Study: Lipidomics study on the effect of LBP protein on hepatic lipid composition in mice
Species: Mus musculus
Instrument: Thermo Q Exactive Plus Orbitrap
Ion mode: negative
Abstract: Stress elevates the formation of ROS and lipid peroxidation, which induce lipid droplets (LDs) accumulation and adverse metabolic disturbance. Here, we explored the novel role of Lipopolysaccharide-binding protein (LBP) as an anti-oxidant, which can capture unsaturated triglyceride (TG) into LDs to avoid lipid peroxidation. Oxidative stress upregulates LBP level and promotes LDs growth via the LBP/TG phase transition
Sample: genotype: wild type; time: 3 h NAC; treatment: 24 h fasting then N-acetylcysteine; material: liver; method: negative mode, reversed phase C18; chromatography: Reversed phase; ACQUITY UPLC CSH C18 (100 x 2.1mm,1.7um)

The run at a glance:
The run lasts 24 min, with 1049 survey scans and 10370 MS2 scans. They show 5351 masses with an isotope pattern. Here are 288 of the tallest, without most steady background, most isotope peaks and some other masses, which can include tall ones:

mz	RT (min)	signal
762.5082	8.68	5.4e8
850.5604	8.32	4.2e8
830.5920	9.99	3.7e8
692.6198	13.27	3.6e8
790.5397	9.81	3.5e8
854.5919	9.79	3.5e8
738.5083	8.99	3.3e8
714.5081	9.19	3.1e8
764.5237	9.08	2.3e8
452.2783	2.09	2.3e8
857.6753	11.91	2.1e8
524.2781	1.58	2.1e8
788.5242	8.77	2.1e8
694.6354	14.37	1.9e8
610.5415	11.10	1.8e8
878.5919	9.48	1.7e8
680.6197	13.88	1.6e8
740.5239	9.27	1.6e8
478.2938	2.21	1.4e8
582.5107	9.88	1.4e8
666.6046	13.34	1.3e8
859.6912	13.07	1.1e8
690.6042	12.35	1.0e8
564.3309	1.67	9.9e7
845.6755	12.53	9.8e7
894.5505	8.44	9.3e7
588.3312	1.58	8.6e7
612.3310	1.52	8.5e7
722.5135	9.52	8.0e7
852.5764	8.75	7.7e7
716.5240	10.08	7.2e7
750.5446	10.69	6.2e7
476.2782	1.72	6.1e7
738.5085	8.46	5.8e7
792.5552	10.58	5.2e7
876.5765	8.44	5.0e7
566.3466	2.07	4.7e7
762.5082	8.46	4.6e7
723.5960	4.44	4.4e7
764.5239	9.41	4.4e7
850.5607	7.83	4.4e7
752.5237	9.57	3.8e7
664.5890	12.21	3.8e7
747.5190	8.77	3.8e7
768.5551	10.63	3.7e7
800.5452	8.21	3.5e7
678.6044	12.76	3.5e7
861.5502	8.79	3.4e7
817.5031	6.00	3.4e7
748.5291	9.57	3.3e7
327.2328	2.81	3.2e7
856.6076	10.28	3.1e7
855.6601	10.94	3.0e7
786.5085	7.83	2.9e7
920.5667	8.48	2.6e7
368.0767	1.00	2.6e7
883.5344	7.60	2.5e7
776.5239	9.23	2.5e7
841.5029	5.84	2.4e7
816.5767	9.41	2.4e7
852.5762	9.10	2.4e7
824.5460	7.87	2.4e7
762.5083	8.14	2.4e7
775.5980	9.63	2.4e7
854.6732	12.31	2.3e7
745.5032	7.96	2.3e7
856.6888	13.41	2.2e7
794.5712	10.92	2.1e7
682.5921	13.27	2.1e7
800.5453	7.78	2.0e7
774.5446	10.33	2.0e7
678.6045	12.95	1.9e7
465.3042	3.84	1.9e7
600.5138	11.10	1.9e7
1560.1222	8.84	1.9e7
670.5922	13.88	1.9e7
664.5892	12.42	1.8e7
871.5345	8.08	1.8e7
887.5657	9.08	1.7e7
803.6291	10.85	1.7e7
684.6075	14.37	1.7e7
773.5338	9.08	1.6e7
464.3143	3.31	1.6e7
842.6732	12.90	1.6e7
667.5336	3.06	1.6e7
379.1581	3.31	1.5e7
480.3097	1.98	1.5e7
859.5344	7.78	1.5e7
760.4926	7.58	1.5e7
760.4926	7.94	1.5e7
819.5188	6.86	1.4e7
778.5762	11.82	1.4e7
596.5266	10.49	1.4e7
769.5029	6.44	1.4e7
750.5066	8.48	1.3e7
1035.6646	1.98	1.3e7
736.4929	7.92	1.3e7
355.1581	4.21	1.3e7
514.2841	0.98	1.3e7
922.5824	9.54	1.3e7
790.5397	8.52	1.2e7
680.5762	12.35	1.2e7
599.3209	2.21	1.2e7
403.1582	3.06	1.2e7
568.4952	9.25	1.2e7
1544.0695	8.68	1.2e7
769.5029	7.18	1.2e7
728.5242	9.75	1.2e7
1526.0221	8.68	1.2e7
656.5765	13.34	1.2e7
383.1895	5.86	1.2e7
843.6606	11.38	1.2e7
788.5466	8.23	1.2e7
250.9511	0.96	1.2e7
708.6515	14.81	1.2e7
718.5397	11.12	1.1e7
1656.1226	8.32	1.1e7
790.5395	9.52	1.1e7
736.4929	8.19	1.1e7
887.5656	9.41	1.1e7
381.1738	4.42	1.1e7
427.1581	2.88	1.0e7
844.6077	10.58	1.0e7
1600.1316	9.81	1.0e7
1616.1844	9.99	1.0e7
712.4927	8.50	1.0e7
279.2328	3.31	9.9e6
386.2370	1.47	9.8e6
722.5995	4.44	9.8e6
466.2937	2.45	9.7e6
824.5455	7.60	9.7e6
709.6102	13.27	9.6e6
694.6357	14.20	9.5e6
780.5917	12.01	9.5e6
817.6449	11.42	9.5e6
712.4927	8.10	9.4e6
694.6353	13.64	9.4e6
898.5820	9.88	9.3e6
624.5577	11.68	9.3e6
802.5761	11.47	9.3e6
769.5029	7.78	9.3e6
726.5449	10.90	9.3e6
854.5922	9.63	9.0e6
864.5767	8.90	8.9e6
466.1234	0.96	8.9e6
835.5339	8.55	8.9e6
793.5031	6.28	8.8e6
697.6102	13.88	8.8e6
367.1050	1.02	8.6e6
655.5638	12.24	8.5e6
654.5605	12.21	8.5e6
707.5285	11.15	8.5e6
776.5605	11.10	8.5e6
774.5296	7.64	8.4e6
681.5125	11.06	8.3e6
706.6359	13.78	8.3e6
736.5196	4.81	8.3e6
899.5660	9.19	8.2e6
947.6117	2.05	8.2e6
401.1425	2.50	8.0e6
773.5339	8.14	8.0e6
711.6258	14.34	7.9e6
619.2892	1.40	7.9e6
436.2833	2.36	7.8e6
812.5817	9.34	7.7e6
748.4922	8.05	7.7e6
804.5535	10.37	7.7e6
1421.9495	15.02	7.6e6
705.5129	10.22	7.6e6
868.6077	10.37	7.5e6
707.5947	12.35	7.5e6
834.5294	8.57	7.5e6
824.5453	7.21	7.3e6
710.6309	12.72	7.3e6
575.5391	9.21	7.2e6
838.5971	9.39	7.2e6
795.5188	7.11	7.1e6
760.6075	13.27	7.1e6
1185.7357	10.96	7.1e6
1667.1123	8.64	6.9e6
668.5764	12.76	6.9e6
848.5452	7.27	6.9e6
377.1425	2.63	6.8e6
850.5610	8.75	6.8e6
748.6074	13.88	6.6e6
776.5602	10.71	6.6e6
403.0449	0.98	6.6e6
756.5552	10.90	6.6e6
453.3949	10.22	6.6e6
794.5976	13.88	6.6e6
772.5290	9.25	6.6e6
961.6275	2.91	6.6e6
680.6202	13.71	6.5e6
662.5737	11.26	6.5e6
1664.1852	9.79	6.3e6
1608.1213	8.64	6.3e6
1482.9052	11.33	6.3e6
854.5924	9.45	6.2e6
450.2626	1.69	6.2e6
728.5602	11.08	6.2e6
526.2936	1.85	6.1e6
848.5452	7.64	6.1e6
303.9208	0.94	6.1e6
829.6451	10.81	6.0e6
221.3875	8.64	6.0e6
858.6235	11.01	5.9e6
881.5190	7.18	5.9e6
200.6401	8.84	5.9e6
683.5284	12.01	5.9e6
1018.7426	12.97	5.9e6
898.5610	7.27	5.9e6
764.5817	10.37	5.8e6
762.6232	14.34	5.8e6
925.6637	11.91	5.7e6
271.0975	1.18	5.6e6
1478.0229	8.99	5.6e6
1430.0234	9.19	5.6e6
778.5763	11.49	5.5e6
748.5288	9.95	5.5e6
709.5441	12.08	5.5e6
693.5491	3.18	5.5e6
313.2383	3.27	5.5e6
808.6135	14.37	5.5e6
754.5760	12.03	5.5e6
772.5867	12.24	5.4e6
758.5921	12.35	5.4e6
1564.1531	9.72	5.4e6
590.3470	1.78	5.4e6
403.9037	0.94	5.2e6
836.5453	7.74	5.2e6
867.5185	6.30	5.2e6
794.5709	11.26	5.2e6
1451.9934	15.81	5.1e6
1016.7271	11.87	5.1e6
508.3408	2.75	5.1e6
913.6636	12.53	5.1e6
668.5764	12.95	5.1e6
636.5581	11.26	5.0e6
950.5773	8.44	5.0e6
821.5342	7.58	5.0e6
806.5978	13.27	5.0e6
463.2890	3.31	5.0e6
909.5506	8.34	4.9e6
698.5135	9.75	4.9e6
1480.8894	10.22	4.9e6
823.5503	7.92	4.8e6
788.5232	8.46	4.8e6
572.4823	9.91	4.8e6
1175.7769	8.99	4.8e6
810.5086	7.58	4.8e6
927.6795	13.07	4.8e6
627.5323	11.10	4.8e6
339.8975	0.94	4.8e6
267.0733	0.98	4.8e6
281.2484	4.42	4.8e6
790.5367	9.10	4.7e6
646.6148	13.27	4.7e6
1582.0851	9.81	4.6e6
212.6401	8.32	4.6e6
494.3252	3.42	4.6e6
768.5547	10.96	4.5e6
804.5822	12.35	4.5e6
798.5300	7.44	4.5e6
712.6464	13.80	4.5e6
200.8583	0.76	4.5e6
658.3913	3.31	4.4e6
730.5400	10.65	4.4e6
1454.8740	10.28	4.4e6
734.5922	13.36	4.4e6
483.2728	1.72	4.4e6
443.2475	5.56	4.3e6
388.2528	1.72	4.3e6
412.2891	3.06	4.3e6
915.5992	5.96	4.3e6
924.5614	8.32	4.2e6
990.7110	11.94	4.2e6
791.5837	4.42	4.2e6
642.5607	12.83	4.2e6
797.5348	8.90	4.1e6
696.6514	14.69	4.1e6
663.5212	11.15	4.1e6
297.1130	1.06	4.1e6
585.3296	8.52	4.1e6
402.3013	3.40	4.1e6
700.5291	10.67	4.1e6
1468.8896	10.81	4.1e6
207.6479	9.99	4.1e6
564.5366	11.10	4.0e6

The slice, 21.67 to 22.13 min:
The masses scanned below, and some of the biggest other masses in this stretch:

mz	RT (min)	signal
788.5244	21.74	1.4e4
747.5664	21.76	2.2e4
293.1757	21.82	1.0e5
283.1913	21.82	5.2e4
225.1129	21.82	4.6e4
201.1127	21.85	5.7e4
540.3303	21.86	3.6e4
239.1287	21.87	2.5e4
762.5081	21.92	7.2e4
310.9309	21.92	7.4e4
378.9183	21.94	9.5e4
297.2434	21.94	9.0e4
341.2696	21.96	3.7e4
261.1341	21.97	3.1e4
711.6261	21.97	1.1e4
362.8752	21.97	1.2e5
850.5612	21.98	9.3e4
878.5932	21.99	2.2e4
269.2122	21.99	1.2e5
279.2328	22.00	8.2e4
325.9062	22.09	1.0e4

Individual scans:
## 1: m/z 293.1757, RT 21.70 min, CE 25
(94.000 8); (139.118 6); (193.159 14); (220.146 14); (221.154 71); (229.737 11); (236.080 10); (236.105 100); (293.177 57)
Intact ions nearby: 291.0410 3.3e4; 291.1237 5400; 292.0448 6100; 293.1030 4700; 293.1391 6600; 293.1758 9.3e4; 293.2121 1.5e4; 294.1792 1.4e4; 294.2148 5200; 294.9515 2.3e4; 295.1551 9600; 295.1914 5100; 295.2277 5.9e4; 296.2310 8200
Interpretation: The ion is C17H25O4-.
Assigned peaks: 293.177 C17H25O4- precursor; 236.105 C13H16O4-•; 221.154 C14H21O2-; 220.146 C14H20O2-•; 193.159 C13H21O-

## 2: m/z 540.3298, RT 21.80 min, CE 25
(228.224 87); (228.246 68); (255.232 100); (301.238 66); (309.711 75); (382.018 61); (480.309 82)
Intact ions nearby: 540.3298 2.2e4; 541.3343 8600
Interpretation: Fragments are those of a lysophosphatidylcholine. Mass fits LPC 16:0, C24H50NO7P, as [M+HCOO]-. The spectrum gives chain length, not branching or attachment site.
Assigned peaks: 480.309 C23H47NO7P-; 301.238 C17H33O4-; 255.232 C16H31O2-

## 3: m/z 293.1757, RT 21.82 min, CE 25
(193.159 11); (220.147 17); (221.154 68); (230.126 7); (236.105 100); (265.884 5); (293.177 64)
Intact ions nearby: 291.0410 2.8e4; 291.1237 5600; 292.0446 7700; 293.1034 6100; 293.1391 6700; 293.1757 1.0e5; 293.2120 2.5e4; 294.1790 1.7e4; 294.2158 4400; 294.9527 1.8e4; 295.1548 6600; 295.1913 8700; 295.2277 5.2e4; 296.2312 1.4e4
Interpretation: The ion is C17H25O4-.
Assigned peaks: 293.177 C17H25O4- precursor; 236.105 C13H16O4-•; 221.154 C14H21O2-; 220.147 C14H20O2-•; 193.159 C13H21O-

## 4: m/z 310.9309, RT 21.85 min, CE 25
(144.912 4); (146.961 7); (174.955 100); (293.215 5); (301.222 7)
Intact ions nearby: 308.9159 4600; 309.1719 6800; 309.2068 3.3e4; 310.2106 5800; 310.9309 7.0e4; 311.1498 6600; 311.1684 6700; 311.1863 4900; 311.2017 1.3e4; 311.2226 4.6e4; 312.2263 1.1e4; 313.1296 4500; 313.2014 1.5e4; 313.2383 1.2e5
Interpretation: Reads as inorganic or metal-containing ion. The spectrum may be mixed.

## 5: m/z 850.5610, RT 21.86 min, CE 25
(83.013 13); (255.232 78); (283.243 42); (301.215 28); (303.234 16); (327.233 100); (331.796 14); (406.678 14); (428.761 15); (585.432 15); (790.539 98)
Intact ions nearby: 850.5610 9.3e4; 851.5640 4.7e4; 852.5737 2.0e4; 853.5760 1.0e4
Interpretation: [M+HCOO]- of PC 16:0_22:6, C46H80NO8P (rule-based lipid annotation).
Assigned peaks: 790.539 C45H77NO8P-; 585.432 C36H60NO3P-•; 327.233 C22H31O2-; 283.243 C21H31-; 255.232 C16H31O2-

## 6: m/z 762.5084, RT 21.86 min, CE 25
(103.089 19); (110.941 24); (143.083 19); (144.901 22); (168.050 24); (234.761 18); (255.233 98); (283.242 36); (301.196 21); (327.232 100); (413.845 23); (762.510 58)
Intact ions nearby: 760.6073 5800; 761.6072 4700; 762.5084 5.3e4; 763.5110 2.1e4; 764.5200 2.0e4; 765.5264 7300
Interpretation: Likely the lipid PE 38:6 (C43H74NO8P, [M-H]-). A better scan would help confirm this.
Assigned peaks: 762.510 C43H73NO8P- precursor; 327.232 C22H31O2-; 301.196 C23H25-; 283.242 C21H31-; 255.233 C16H31O2-

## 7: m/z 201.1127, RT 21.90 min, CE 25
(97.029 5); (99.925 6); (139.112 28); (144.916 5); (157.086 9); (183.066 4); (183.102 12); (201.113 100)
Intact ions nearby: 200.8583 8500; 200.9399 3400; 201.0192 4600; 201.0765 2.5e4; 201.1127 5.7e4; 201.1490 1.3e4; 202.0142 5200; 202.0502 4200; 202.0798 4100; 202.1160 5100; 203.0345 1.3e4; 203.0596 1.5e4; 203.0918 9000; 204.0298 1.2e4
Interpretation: The ion is C10H17O4-. Likely class: Fatty Acyls.
Assigned peaks: 201.113 C10H17O4- precursor; 183.102 C10H15O3-; 139.112 C9H15O-; 97.029 C5H5O2-

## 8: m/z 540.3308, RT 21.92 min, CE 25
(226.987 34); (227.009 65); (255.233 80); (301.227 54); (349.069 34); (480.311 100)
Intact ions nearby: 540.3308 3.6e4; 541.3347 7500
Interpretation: Level 3: LPC 16:0 | C24H50NO7P | [M+HCOO]-. Branching and the place of the chain on the backbone are not determined.
Assigned peaks: 255.233 C16H31O2-

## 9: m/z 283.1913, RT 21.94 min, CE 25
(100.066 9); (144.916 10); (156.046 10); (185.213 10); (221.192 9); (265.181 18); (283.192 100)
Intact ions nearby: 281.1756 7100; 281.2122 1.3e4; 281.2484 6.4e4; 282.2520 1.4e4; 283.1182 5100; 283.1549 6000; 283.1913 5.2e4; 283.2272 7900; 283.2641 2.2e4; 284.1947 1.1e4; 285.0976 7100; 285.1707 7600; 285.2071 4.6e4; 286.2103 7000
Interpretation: Ion formula probably C16H27O4-. A better scan would help confirm this.

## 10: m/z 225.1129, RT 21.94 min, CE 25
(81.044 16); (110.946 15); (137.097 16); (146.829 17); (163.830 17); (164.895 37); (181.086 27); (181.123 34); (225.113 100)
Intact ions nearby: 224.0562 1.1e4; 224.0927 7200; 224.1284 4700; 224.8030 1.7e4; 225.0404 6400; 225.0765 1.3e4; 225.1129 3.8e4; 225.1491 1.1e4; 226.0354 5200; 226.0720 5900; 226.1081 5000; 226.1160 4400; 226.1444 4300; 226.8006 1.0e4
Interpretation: Ion formula probably C12H17O4-. A better scan would help confirm this. The spectrum may be mixed.

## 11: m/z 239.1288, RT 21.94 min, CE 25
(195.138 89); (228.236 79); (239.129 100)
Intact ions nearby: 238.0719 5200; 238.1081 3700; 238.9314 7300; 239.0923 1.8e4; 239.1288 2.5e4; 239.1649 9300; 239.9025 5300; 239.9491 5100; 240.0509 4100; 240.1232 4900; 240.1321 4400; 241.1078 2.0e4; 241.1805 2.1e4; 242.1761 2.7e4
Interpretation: Ion formula probably C13H19O4-. A better scan would help confirm this. The spectrum may be mixed.

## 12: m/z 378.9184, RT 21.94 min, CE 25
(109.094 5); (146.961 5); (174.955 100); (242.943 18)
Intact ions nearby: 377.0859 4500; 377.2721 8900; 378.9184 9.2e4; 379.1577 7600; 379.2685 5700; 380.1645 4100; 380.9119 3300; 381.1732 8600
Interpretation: Reads as inorganic or metal-containing ion.

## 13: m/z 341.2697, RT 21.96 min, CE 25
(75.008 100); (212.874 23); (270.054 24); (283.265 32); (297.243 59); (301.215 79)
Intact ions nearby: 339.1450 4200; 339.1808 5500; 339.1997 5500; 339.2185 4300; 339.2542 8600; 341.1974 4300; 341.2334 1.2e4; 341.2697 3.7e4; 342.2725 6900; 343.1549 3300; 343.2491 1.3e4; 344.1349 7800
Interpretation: Ion formula probably C20H37O4-. A better scan would help confirm this.

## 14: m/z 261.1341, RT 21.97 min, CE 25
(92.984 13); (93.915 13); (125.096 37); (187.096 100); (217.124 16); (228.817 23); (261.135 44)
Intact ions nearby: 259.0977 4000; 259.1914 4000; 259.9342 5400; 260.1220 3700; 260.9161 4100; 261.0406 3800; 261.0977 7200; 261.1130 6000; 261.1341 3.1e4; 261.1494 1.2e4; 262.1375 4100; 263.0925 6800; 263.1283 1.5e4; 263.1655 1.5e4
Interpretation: The ion is C12H21O6-. A better scan would help confirm this. The spectrum may be mixed.

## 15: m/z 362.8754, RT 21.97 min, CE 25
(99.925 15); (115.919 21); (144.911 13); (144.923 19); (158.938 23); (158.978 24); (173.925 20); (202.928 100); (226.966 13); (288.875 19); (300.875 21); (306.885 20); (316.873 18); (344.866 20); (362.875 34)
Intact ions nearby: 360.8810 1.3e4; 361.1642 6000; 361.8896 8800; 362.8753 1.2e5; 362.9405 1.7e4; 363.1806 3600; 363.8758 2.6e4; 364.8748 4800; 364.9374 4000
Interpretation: Reads as inorganic or metal-containing ion.

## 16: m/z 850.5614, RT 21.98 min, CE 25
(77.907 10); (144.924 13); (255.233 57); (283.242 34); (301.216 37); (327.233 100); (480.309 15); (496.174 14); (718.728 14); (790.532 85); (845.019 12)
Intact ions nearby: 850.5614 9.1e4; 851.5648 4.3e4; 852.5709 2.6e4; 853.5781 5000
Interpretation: Lipid PC 38:6 (C46H80NO8P, [M+HCOO]-); chains and positions are not fixed.
Assigned peaks: 496.174 C23H31NO9P-; 480.309 C23H47NO7P-; 327.233 C22H31O2-; 301.216 C20H29O2-; 255.233 C16H31O2-

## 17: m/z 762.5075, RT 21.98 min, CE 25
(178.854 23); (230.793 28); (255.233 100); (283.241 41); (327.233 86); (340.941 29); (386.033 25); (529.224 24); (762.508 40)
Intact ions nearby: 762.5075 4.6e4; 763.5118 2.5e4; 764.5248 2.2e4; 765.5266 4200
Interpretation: Lipid PE 38:6 (C43H74NO8P, [M-H]-); chains and positions are not fixed. A better scan would help confirm this.
Assigned peaks: 762.508 C43H73NO8P- precursor; 327.233 C22H31O2-; 255.233 C16H31O2-

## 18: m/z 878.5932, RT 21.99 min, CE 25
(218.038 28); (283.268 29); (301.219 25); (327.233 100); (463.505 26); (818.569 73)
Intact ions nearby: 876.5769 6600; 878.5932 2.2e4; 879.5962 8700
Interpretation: Likely formula C48H84NO8P ([M+HCOO]-, ion C49H85NO10P-). Likely class: Glycerophospholipids.
Assigned peaks: 818.569 C47H81NO8P-; 327.233 C22H31O2-

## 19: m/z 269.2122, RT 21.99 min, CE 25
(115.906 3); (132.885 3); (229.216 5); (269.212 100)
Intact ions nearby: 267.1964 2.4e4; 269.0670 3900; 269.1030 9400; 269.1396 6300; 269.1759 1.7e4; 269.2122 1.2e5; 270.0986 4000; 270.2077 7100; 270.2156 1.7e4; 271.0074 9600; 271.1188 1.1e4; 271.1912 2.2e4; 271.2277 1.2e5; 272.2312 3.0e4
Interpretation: Ion formula probably C16H29O3-.

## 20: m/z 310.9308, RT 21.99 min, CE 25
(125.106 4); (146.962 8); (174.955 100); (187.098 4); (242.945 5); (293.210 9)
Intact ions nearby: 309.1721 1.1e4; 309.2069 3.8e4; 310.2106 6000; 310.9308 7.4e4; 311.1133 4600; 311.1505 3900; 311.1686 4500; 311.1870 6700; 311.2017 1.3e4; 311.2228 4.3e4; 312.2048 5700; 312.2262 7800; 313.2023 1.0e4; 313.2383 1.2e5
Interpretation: Reads as inorganic or metal-containing ion. The spectrum may be mixed.

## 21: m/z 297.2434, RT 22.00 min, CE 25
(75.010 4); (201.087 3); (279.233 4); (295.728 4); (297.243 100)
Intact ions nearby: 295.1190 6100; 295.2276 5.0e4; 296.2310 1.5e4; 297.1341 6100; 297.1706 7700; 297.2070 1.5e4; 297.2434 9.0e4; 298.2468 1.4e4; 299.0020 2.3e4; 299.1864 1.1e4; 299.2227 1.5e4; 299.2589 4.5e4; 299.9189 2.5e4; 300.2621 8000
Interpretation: The ion is C18H33O3-.

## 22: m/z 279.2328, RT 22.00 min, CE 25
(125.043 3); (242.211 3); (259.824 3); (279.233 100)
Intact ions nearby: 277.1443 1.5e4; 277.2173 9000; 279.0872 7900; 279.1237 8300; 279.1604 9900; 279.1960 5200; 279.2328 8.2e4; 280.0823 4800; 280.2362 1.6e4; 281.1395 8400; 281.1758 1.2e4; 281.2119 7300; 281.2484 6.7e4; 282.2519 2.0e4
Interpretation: Ion formula probably C18H31O2-. A better scan would help confirm this.

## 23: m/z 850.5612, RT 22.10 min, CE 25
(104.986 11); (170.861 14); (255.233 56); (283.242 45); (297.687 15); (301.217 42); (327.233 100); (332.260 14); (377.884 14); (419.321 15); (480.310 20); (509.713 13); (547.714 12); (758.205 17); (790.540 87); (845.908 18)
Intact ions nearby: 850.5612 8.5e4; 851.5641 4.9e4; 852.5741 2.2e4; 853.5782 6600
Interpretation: Lipid: PC 16:0_22:6 (C46H80NO8P, [M+HCOO]-). Chain lengths come from the fragments; sn-positions and double-bond positions are open.
Assigned peaks: 790.540 C45H77NO8P-; 480.310 C23H47NO7P-; 332.260 C21H34NO2-; 327.233 C22H31O2-; 301.217 C20H29O2-; 283.242 C21H31-; 255.233 C16H31O2-

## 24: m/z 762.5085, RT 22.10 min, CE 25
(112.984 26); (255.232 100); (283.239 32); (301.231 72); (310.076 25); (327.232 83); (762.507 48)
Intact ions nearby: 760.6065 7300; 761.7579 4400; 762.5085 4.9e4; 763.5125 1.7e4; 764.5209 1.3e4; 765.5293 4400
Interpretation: Likely formula C43H74NO8P ([M-H]-, ion C43H73NO8P-). Likely class: Glycerophospholipids.
Assigned peaks: 762.507 C43H73NO8P- precursor; 327.232 C22H31O2-; 310.076 C18H15O3P-•; 255.232 C16H31O2-

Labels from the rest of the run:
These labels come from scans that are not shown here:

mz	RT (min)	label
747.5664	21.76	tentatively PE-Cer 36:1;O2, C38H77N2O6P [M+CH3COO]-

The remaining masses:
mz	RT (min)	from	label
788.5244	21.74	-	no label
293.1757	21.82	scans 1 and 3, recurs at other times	C17H25O4- (perhaps background, or a peak's tail)
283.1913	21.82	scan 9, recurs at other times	tentatively C16H27O4- (perhaps background, or a peak's tail)
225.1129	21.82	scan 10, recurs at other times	tentatively C12H17O4- (the spectrum may be mixed) (perhaps background, or a peak's tail)
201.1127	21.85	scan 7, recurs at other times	C10H17O4- (perhaps background, or a peak's tail)
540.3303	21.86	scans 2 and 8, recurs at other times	LPC 16:0, C24H50NO7P [M+HCOO]- (perhaps background, or a peak's tail)
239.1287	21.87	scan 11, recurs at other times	tentatively C13H19O4- (the spectrum may be mixed) (perhaps background, or a peak's tail)
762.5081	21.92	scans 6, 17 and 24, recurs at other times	likely PE 38:6, C43H74NO8P [M-H]- (perhaps background, or a peak's tail)
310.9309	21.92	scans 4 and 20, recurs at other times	probably an inorganic or metal-containing ion (perhaps background, or a peak's tail)
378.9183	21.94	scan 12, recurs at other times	probably an inorganic or metal-containing ion (perhaps background, or a peak's tail)
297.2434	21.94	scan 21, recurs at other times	probably C18H33O3- (perhaps background, or a peak's tail)
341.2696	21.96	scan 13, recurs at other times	tentatively C20H37O4- (perhaps background, or a peak's tail)
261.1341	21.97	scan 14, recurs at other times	probably C12H21O6- (the spectrum may be mixed) (perhaps background, or a peak's tail)
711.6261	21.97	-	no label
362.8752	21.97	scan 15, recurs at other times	probably an inorganic or metal-containing ion (perhaps background, or a peak's tail)
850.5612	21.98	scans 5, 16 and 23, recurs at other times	PC 16:0_22:6, C46H80NO8P [M+HCOO]- (perhaps background, or a peak's tail)
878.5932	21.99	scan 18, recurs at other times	probably C48H84NO8P [M+HCOO]- (perhaps background, or a peak's tail)
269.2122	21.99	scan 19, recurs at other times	tentatively C16H29O3- (perhaps background, or a peak's tail)
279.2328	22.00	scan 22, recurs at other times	tentatively C18H31O2- (perhaps background, or a peak's tail)
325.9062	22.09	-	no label